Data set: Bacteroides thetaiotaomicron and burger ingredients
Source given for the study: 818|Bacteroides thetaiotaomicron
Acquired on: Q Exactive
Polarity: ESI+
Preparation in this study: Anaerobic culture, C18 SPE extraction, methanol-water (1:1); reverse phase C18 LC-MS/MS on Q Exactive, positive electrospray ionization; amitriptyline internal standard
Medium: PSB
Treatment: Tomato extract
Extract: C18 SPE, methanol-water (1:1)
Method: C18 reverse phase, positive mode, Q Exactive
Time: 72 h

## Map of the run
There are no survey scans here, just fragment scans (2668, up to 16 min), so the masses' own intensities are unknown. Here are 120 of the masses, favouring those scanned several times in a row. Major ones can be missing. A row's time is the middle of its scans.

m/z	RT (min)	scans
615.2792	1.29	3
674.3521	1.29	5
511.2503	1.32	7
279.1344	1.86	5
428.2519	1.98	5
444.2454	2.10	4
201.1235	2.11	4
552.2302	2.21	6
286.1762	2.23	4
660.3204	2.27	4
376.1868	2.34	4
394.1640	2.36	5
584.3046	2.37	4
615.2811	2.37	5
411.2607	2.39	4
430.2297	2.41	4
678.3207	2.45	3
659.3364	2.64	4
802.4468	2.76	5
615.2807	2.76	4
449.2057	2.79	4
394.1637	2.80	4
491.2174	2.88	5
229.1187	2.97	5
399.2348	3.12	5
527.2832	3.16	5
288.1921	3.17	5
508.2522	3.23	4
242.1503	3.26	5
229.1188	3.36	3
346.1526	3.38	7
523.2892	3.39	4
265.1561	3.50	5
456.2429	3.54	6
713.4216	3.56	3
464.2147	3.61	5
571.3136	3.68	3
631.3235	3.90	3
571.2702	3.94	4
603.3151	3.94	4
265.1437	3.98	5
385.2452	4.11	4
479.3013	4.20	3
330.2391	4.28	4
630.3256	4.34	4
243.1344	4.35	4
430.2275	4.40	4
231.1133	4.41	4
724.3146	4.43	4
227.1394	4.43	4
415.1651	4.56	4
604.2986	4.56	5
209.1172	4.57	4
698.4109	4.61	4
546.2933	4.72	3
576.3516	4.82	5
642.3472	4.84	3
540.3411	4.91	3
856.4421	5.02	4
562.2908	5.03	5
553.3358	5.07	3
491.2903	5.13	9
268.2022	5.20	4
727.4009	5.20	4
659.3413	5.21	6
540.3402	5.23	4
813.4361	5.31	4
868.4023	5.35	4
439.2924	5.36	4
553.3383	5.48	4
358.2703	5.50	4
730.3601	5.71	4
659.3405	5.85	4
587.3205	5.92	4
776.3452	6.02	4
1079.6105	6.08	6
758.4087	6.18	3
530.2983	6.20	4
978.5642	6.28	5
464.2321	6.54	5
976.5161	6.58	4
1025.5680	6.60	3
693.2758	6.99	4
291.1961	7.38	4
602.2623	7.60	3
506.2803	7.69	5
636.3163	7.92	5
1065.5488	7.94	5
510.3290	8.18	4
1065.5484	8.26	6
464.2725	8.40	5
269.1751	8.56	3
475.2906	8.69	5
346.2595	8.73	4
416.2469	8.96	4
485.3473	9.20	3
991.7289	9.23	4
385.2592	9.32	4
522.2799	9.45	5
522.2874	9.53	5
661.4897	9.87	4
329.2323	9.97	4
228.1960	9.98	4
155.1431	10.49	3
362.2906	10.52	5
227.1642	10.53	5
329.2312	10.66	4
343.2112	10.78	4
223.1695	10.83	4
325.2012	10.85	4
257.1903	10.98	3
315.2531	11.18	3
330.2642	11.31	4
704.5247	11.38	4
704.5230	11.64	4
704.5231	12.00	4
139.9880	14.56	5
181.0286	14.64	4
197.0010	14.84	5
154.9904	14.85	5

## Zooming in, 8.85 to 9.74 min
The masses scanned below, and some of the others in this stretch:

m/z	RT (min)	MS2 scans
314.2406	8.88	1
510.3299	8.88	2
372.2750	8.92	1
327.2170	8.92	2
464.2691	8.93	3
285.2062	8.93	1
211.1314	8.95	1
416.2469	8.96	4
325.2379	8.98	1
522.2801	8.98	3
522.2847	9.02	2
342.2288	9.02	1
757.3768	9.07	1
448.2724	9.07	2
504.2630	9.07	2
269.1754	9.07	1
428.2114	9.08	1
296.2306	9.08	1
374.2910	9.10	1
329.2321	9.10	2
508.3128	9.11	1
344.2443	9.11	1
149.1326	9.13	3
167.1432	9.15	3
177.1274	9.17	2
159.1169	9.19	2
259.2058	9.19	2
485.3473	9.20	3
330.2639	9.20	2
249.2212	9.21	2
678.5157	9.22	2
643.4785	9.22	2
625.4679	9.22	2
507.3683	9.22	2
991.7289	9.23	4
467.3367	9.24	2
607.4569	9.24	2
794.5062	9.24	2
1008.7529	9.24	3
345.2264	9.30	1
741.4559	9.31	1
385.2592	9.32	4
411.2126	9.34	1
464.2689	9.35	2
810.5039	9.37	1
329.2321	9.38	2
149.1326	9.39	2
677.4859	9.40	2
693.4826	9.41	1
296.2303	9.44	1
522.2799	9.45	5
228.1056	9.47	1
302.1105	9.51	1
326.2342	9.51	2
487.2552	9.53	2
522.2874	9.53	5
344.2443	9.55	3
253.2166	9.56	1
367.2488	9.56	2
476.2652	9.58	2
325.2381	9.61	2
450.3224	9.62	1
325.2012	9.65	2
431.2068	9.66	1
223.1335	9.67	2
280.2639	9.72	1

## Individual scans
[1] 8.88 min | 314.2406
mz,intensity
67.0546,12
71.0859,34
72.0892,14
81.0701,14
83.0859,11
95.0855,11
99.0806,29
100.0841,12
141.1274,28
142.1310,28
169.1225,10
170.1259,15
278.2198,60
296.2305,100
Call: The ion is C18H33O4+. What was isolated is the M+1 isotope of that ion.

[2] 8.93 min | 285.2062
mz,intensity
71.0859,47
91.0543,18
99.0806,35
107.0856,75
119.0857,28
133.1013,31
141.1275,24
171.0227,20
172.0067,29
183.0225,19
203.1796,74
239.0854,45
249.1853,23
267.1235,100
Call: C16H29O4+; most likely C16H28O4 as [M+H]+. No structure assigned.
Peaks: m/z 71.0859 C5H11+; m/z 91.0543 C7H7+; m/z 99.0806 C6H11O+; m/z 107.0856 C8H11+; m/z 119.0857 C9H11+; m/z 133.1013 C10H13+; m/z 141.1275 C9H17O+; m/z 203.1796 C15H23+; m/z 249.1853 C16H25O2+

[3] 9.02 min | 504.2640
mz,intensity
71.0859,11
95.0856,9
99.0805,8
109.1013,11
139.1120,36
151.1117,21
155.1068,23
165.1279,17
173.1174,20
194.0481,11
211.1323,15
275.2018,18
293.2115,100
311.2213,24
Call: Small ions: 173.1174 C9H17O3+, 165.1279 C11H17O+, 155.1068 C9H15O2+, 151.1117 C10H15O+, 139.1120 C9H15O+, 109.1013 C8H13+, 99.0805 C6H11O+, 95.0856 C7H11+, 71.0859 C5H11+. Candidate ion formulas, none certain: C24H42NO8S+, score 0.39; C20H42NO13+, score 0.14. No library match.

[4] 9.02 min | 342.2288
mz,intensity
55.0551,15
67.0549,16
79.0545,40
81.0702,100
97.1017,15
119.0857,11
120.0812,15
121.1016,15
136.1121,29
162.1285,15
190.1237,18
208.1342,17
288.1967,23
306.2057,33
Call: Ion formula probably C18H32NO5+.
Peaks: m/z 55.0551 C4H7+; m/z 67.0549 C5H7+; m/z 79.0545 C6H7+; m/z 81.0702 C6H9+; m/z 97.1017 C7H13+; m/z 119.0857 C9H11+; m/z 120.0812 C8H10N+; m/z 121.1016 C9H13+; m/z 136.1121 C9H14N+; m/z 162.1285 C11H16N+; m/z 208.1342 C12H18NO2+; m/z 288.1967 C18H26NO2+; m/z 306.2057 C18H28NO3+

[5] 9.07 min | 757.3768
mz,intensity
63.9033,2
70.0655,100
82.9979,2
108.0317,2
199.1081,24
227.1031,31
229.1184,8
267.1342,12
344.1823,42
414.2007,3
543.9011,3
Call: Small ions: 70.0655 C4H8N+. Possible markers: 70.0655 (proline immonium). Candidate ion formulas, none certain: C36H57N2O15+, score 0.15. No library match.

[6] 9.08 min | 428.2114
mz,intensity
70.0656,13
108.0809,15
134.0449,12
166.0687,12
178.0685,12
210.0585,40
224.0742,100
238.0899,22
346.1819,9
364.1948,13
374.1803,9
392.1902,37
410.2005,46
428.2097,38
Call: Mass differences fit H2O to 410.2005, 2 H2O to 392.1902, CH2O2 + H2O to 364.1948. Candidate ion formulas, none certain: C21H34NO6S+, score 0.52. If C21H34NO6S+: peaks explained: 410.2005 C21H32NO5S+, 392.1902 C21H30NO4S+, 374.1803 C21H28NO3S+, 364.1948 C20H30NO3S+, 238.0899 C12H16NO2S+, 224.0742 C11H14NO2S+, 210.0585 C10H12NO2S+, 178.0685 C10H12NS+, 166.0687 C9H12NS+, 134.0449 C4H8NO4+, 108.0809 C7H10N+, 70.0656 C4H8N+. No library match.

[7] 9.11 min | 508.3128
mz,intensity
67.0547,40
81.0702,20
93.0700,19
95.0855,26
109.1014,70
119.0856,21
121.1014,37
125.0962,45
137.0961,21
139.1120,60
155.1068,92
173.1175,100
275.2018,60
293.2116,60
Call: Ion formula probably C24H46NO10+.
Peaks: m/z 67.0547 C5H7+; m/z 81.0702 C6H9+; m/z 93.0700 C7H9+; m/z 95.0855 C7H11+; m/z 109.1014 C8H13+; m/z 119.0856 C9H11+; m/z 121.1014 C9H13+; m/z 125.0962 C8H13O+; m/z 137.0961 C9H13O+; m/z 139.1120 C9H15O+; m/z 155.1068 C9H15O2+; m/z 173.1175 C9H17O3+; m/z 275.2018 C18H27O2+

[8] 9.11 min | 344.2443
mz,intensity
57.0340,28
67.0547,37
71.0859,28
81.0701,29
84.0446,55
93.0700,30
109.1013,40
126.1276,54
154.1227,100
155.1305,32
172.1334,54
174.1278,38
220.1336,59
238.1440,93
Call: Ion formula probably C18H34NO5+. The call may need more than this one scan.
Peaks: m/z 57.0340 C3H5O+; m/z 67.0547 C5H7+; m/z 71.0859 C5H11+; m/z 81.0701 C6H9+; m/z 93.0700 C7H9+; m/z 109.1013 C8H13+; m/z 154.1227 C9H16NO+; m/z 172.1334 C9H18NO2+; m/z 174.1278 C12H16N+

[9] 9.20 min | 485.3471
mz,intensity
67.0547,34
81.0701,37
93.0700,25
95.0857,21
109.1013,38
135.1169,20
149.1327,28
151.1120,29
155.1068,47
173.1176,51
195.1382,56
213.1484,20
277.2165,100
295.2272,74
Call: Candidate ion formulas, none certain: C27H49O7+, score 0.81. If right, neutral C27H48O7, [M+H]+. If C27H49O7+: fragments: 295.2272 C18H31O3+, 277.2165 C18H29O2+, 213.1484 C12H21O3+, 195.1382 C12H19O2+, 173.1176 C9H17O3+, 155.1068 C9H15O2+, 151.1120 C10H15O+, 149.1327 C11H17+, 135.1169 C10H15+, 109.1013 C8H13+, 95.0857 C7H11+, 93.0700 C7H9+, 81.0701 C6H9+, 67.0547 C5H7+. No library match.

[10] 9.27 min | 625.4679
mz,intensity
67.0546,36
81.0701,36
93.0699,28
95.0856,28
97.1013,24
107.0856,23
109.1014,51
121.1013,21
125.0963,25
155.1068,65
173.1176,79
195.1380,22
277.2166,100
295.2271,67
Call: The ion is C36H65O8+. A better scan would help confirm this.
Peaks: m/z 67.0546 C5H7+; m/z 81.0701 C6H9+; m/z 93.0699 C7H9+; m/z 95.0856 C7H11+; m/z 97.1013 C7H13+; m/z 107.0856 C8H11+; m/z 109.1014 C8H13+; m/z 121.1013 C9H13+; m/z 125.0963 C8H13O+; m/z 155.1068 C9H15O2+; m/z 173.1176 C9H17O3+; m/z 195.1380 C12H19O2+; m/z 277.2166 C18H29O2+; m/z 295.2271 C18H31O3+

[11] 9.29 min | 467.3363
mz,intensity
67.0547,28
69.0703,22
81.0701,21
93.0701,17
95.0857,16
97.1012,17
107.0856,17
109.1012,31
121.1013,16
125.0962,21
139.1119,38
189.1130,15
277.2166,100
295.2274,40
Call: Ion formula probably C27H47O6+.
Peaks: m/z 67.0547 C5H7+; m/z 69.0703 C5H9+; m/z 81.0701 C6H9+; m/z 93.0701 C7H9+; m/z 95.0857 C7H11+; m/z 97.1012 C7H13+; m/z 107.0856 C8H11+; m/z 109.1012 C8H13+; m/z 121.1013 C9H13+; m/z 125.0962 C8H13O+; m/z 139.1119 C9H15O+; m/z 189.1130 C9H17O4+; m/z 277.2166 C18H29O2+; m/z 295.2274 C18H31O3+

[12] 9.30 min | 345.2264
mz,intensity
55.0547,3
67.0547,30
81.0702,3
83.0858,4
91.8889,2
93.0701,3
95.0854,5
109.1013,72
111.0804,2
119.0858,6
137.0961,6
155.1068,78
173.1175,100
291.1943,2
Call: Ion formula probably C18H33O6+.
Peaks: m/z 67.0547 C5H7+; m/z 83.0858 C6H11+; m/z 95.0854 C7H11+; m/z 109.1013 C8H13+; m/z 119.0858 C9H11+; m/z 137.0961 C9H13O+; m/z 155.1068 C9H15O2+; m/z 173.1175 C9H17O3+

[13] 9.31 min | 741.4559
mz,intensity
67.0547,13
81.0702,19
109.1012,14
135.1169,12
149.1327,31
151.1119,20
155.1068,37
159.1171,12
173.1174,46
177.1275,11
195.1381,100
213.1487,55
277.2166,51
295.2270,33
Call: Small ions: 173.1174 C9H17O3+, 159.1171 C12H15+, 155.1068 C9H15O2+, 151.1119 C10H15O+, 149.1327 C11H17+, 135.1169 C10H15+, 109.1012 C8H13+, 81.0702 C6H9+, 67.0547 C5H7+. Candidate ion formulas, none certain: C36H70O13P+, score 0.29; C41H66NaO10+, score 0.15; C43H65O10+, score 0.15. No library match.

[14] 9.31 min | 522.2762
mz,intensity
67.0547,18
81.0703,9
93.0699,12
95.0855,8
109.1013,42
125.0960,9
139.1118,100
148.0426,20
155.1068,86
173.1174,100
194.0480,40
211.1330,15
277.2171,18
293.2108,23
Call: Small ions: 173.1174 C9H17O3+, 155.1068 C9H15O2+, 139.1118 C9H15O+, 125.0960 C8H13O+, 109.1013 C8H13+, 95.0855 C7H11+, 93.0699 C7H9+, 81.0703 C6H9+, 67.0547 C5H7+. No confident formula. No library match.

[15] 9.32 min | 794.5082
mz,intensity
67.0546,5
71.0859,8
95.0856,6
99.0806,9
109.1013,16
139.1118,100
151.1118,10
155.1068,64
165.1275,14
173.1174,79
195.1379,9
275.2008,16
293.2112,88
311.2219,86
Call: Small ions: 173.1174 C9H17O3+, 165.1275 C11H17O+, 155.1068 C9H15O2+, 151.1118 C10H15O+, 139.1118 C9H15O+, 109.1013 C8H13+, 99.0806 C6H11O+, 95.0856 C7H11+, 71.0859 C5H11+, 67.0546 C5H7+. No confident formula. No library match.

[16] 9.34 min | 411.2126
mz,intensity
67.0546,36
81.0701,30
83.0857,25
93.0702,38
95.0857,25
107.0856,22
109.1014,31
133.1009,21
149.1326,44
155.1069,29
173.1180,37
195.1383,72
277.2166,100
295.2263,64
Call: Candidate ion formulas, none certain: C20H31N2O7+, score 0.60. If C20H31N2O7+: fragments: 295.2263 C18H31O3+, 277.2166 C18H29O2+, 195.1383 C12H19O2+, 173.1180 C9H17O3+, 155.1069 C9H15O2+, 149.1326 C11H17+, 133.1009 C10H13+, 109.1014 C8H13+, 107.0856 C8H11+, 95.0857 C7H11+, 93.0702 C7H9+, 83.0857 C6H11+, 81.0701 C6H9+, 67.0546 C5H7+. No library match.

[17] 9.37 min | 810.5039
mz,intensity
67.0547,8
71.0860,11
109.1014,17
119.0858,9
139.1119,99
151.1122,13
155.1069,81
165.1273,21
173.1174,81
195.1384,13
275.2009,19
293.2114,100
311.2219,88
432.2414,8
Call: Small ions: 173.1174 C9H17O3+, 165.1273 C11H17O+, 155.1069 C9H15O2+, 151.1122 C10H15O+, 139.1119 C9H15O+, 119.0858 C9H11+, 109.1014 C8H13+, 71.0860 C5H11+, 67.0547 C5H7+. No confident formula. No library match.

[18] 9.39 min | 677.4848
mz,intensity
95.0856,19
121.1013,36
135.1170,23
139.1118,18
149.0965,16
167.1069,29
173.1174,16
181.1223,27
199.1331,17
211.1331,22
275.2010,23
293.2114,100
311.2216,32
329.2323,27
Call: Candidate ion formulas, none certain: C36H69O11+, score 0.77. If right, neutral C36H68O11, [M+H]+. If C36H69O11+: peaks explained: 329.2323 C18H33O5+, 311.2216 C18H31O4+, 293.2114 C18H29O3+, 275.2010 C18H27O2+, 211.1331 C12H19O3+, 199.1331 C11H19O3+, 181.1223 C11H17O2+, 173.1174 C9H17O3+, 167.1069 C10H15O2+, 149.0965 C10H13O+, 139.1118 C9H15O+, 135.1170 C10H15+, 121.1013 C9H13+, 95.0856 C7H11+. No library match.

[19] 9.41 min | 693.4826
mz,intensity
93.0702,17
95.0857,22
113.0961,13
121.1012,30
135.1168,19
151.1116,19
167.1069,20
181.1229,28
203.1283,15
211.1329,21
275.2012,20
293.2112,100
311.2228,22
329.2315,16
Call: Ion formula probably C36H69O12+.
Peaks: m/z 93.0702 C7H9+; m/z 95.0857 C7H11+; m/z 113.0961 C7H13O+; m/z 121.1012 C9H13+; m/z 135.1168 C10H15+; m/z 151.1116 C10H15O+; m/z 167.1069 C10H15O2+; m/z 181.1229 C11H17O2+; m/z 203.1283 C10H19O4+; m/z 211.1329 C12H19O3+; m/z 275.2012 C18H27O2+; m/z 293.2112 C18H29O3+; m/z 311.2228 C18H31O4+; m/z 329.2315 C18H33O5+
Chance of each structure for C18H34O6 [2M+H]+: CCCCCC(O)C(O)C1OC1C(O)CCCCCCCC(=O)O, p=0.14; none of these, p=0.86

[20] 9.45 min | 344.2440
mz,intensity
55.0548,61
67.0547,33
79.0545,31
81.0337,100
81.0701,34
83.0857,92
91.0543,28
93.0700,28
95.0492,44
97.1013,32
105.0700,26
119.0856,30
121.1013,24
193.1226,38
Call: Formula C18H33NO5 ([M+H]+), rings plus double bonds: 3. No structure assigned.
Peaks: m/z 55.0548 C4H7+; m/z 67.0547 C5H7+; m/z 79.0545 C6H7+; m/z 81.0337 C5H5O+; m/z 81.0701 C6H9+; m/z 83.0857 C6H11+; m/z 91.0543 C7H7+; m/z 93.0700 C7H9+; m/z 95.0492 C6H7O+; m/z 97.1013 C7H13+; m/z 105.0700 C8H9+; m/z 119.0856 C9H11+; m/z 121.1013 C9H13+

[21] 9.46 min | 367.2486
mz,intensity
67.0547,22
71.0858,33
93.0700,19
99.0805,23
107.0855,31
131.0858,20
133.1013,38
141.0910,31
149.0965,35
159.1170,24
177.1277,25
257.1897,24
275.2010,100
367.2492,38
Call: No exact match. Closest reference: FA 18:2;O3 ([M+H-H2O]+ 311.2217), shifted by +56.0262 (+C3H4O). Ion formula C21H35O5+. The scaffold is a hypothesis.
Peaks: m/z 67.0547 C5H7+; m/z 93.0700 C7H9+; m/z 107.0855 C8H11+; m/z 131.0858 C10H11+; m/z 133.1013 C10H13+; m/z 149.0965 C10H13O+; m/z 159.1170 C12H15+; m/z 177.1277 C12H17O+; m/z 257.1897 C18H25O+; m/z 275.2010 C18H27O2+; m/z 367.2492 C21H35O5+ (precursor)

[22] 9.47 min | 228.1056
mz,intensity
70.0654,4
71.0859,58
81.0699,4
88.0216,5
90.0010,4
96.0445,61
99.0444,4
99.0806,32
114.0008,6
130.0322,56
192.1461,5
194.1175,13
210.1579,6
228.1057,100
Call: The ion is C11H18NO2S+.
Peaks: m/z 70.0654 C4H8N+; m/z 71.0859 C5H11+; m/z 81.0699 C6H9+; m/z 88.0216 C3H6NS+; m/z 90.0010 C2H4NOS+; m/z 96.0445 C5H6NO+; m/z 99.0444 C5H7O2+; m/z 99.0806 C6H11O+; m/z 114.0008 C4H4NOS+; m/z 130.0322 C5H8NOS+; m/z 194.1175 C11H16NO2+; m/z 228.1057 C11H18NO2S+ (precursor)

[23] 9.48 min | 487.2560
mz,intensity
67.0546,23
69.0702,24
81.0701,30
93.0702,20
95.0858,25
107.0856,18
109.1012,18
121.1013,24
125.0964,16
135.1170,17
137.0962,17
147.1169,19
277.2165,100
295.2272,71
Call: The ion is C24H39O10+.
Peaks: m/z 67.0546 C5H7+; m/z 69.0702 C5H9+; m/z 81.0701 C6H9+; m/z 93.0702 C7H9+; m/z 95.0858 C7H11+; m/z 107.0856 C8H11+; m/z 109.1012 C8H13+; m/z 121.1013 C9H13+; m/z 125.0964 C8H13O+; m/z 135.1170 C10H15+; m/z 137.0962 C9H13O+; m/z 147.1169 C11H15+; m/z 277.2165 C18H29O2+; m/z 295.2272 C18H31O3+

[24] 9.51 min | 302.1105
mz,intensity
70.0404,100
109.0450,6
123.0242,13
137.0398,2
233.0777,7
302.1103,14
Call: [M+H]+, C16H13F2N3O, OC(Cn1cncn1)(c1ccc(F)cc1)c1ccccc1F, flutriafol [level 2].
Peaks: m/z 109.0450 C7H6F+ fluorobenzyl; m/z 123.0242 C7H4FO+; m/z 137.0398 C8H6FO+; m/z 233.0777 C14H11F2O+ (*CC(O)(c1ccc(F)cc1)c1ccccc1F); m/z 302.1103 C16H14F2N3O+ (precursor)

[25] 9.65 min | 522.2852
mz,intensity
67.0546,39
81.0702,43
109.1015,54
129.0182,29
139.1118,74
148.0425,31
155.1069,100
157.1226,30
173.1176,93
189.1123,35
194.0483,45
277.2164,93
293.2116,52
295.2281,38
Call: Candidate ion formulas, none certain: C31H40NO6+, score 0.80. If C31H40NO6+: fragments: 295.2281 C18H31O3+, 293.2116 C18H29O3+, 277.2164 C18H29O2+, 189.1123 C9H17O4+, 173.1176 C9H17O3+, 157.1226 C9H17O2+, 155.1069 C9H15O2+, 139.1118 C9H15O+, 129.0182 C5H5O4+, 109.1015 C8H13+, 81.0702 C6H9+, 67.0546 C5H7+. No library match.

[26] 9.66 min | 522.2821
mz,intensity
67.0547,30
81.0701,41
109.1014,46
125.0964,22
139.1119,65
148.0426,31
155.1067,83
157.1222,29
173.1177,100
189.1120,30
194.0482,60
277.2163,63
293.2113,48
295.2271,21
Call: Small ions: 173.1177 C9H17O3+, 155.1067 C9H15O2+, 139.1119 C9H15O+, 125.0964 C8H13O+, 109.1014 C8H13+, 81.0701 C6H9+, 67.0547 C5H7+. Candidate ion formulas, none certain: C26H40N3O8+, score 0.16. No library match.

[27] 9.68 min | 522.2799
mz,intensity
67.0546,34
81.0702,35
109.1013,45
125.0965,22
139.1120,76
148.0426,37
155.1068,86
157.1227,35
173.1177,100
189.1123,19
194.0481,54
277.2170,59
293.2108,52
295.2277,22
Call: Small ions: 173.1177 C9H17O3+, 157.1227 C9H17O2+, 155.1068 C9H15O2+, 139.1120 C9H15O+, 125.0965 C8H13O+, 109.1013 C8H13+, 81.0702 C6H9+, 67.0546 C5H7+. No confident formula. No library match.

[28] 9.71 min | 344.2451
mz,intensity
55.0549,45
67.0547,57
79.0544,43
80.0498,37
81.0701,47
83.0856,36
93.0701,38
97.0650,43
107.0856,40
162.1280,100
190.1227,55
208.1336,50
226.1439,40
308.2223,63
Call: Ion formula probably C18H34NO5+. A better scan would help confirm this.
Peaks: m/z 55.0549 C4H7+; m/z 67.0547 C5H7+; m/z 79.0544 C6H7+; m/z 80.0498 C5H6N+; m/z 81.0701 C6H9+; m/z 83.0856 C6H11+; m/z 93.0701 C7H9+; m/z 97.0650 C6H9O+; m/z 107.0856 C8H11+; m/z 162.1280 C11H16N+; m/z 226.1439 C12H20NO3+; m/z 308.2223 C18H30NO3+

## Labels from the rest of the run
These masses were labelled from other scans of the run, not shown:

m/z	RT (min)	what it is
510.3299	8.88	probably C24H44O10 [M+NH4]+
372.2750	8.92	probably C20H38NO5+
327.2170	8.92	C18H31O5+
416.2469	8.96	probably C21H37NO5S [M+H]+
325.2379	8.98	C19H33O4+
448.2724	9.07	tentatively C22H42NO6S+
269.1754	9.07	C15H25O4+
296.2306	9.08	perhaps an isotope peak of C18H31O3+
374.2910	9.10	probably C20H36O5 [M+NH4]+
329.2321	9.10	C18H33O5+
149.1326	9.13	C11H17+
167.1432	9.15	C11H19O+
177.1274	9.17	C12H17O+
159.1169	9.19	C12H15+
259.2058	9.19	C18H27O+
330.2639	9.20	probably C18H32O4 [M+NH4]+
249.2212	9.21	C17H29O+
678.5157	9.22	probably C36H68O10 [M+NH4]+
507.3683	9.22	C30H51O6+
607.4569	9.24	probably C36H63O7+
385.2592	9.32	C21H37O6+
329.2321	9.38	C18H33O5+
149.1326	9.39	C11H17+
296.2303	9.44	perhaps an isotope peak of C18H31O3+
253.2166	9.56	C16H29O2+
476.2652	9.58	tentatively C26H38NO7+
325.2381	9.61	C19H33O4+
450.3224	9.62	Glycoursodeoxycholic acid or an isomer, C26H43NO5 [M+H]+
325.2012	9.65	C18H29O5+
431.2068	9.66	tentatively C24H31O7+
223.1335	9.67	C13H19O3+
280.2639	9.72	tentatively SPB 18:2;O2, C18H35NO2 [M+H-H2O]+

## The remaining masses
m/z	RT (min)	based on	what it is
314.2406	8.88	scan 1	perhaps an isotope peak of C18H33O4+
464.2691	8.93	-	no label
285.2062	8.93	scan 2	probably C16H28O4 [M+H]+
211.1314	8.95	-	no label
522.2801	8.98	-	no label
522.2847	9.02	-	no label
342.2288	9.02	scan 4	tentatively C18H32NO5+
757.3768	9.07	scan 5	no label
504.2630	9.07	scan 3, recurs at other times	no label (perhaps background, or a peak's tail)
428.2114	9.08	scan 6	no label
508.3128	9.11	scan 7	tentatively C24H46NO10+
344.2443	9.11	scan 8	tentatively C18H34NO5+
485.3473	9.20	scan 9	no label
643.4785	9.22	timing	probably [M+H-H2O]+ of the molecule that gives 678.5157 (C36H68O10)
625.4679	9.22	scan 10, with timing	probably [2M+H]+ of the molecule that gives 330.2639 (C18H32O4)
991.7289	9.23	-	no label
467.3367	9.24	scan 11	tentatively C27H47O6+
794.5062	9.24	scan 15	no label
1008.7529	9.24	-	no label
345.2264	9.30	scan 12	tentatively C18H33O6+
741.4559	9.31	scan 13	no label
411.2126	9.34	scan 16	no label
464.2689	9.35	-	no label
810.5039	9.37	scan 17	no label
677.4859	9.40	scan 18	no label
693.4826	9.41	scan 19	tentatively C36H69O12+
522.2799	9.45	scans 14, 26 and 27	no label
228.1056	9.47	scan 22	C11H18NO2S+
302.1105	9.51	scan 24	putatively flutriafol, C16H13F2N3O [M+H]+
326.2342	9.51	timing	probably [M+H-H2O]+ of the molecule that gives 344.2443 (C18H33NO5)
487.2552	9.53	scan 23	C24H39O10+
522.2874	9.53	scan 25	no label
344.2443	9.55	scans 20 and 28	probably C18H33NO5 [M+H]+
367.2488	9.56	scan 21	C21H35O5+

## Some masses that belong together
- At 9.20 min, 2 masses probably come from one molecule, C18H32O4: 330.2639 [M+NH4]+ and 625.4679 [2M+H]+.
- At 9.22 min, 2 masses probably come from one molecule, C36H68O10: 678.5157 [M+NH4]+ and 643.4785 [M+H-H2O]+.
- At 9.55 min, 2 masses probably come from one molecule, C18H33NO5: 344.2443 [M+H]+ and 326.2342 [M+H-H2O]+.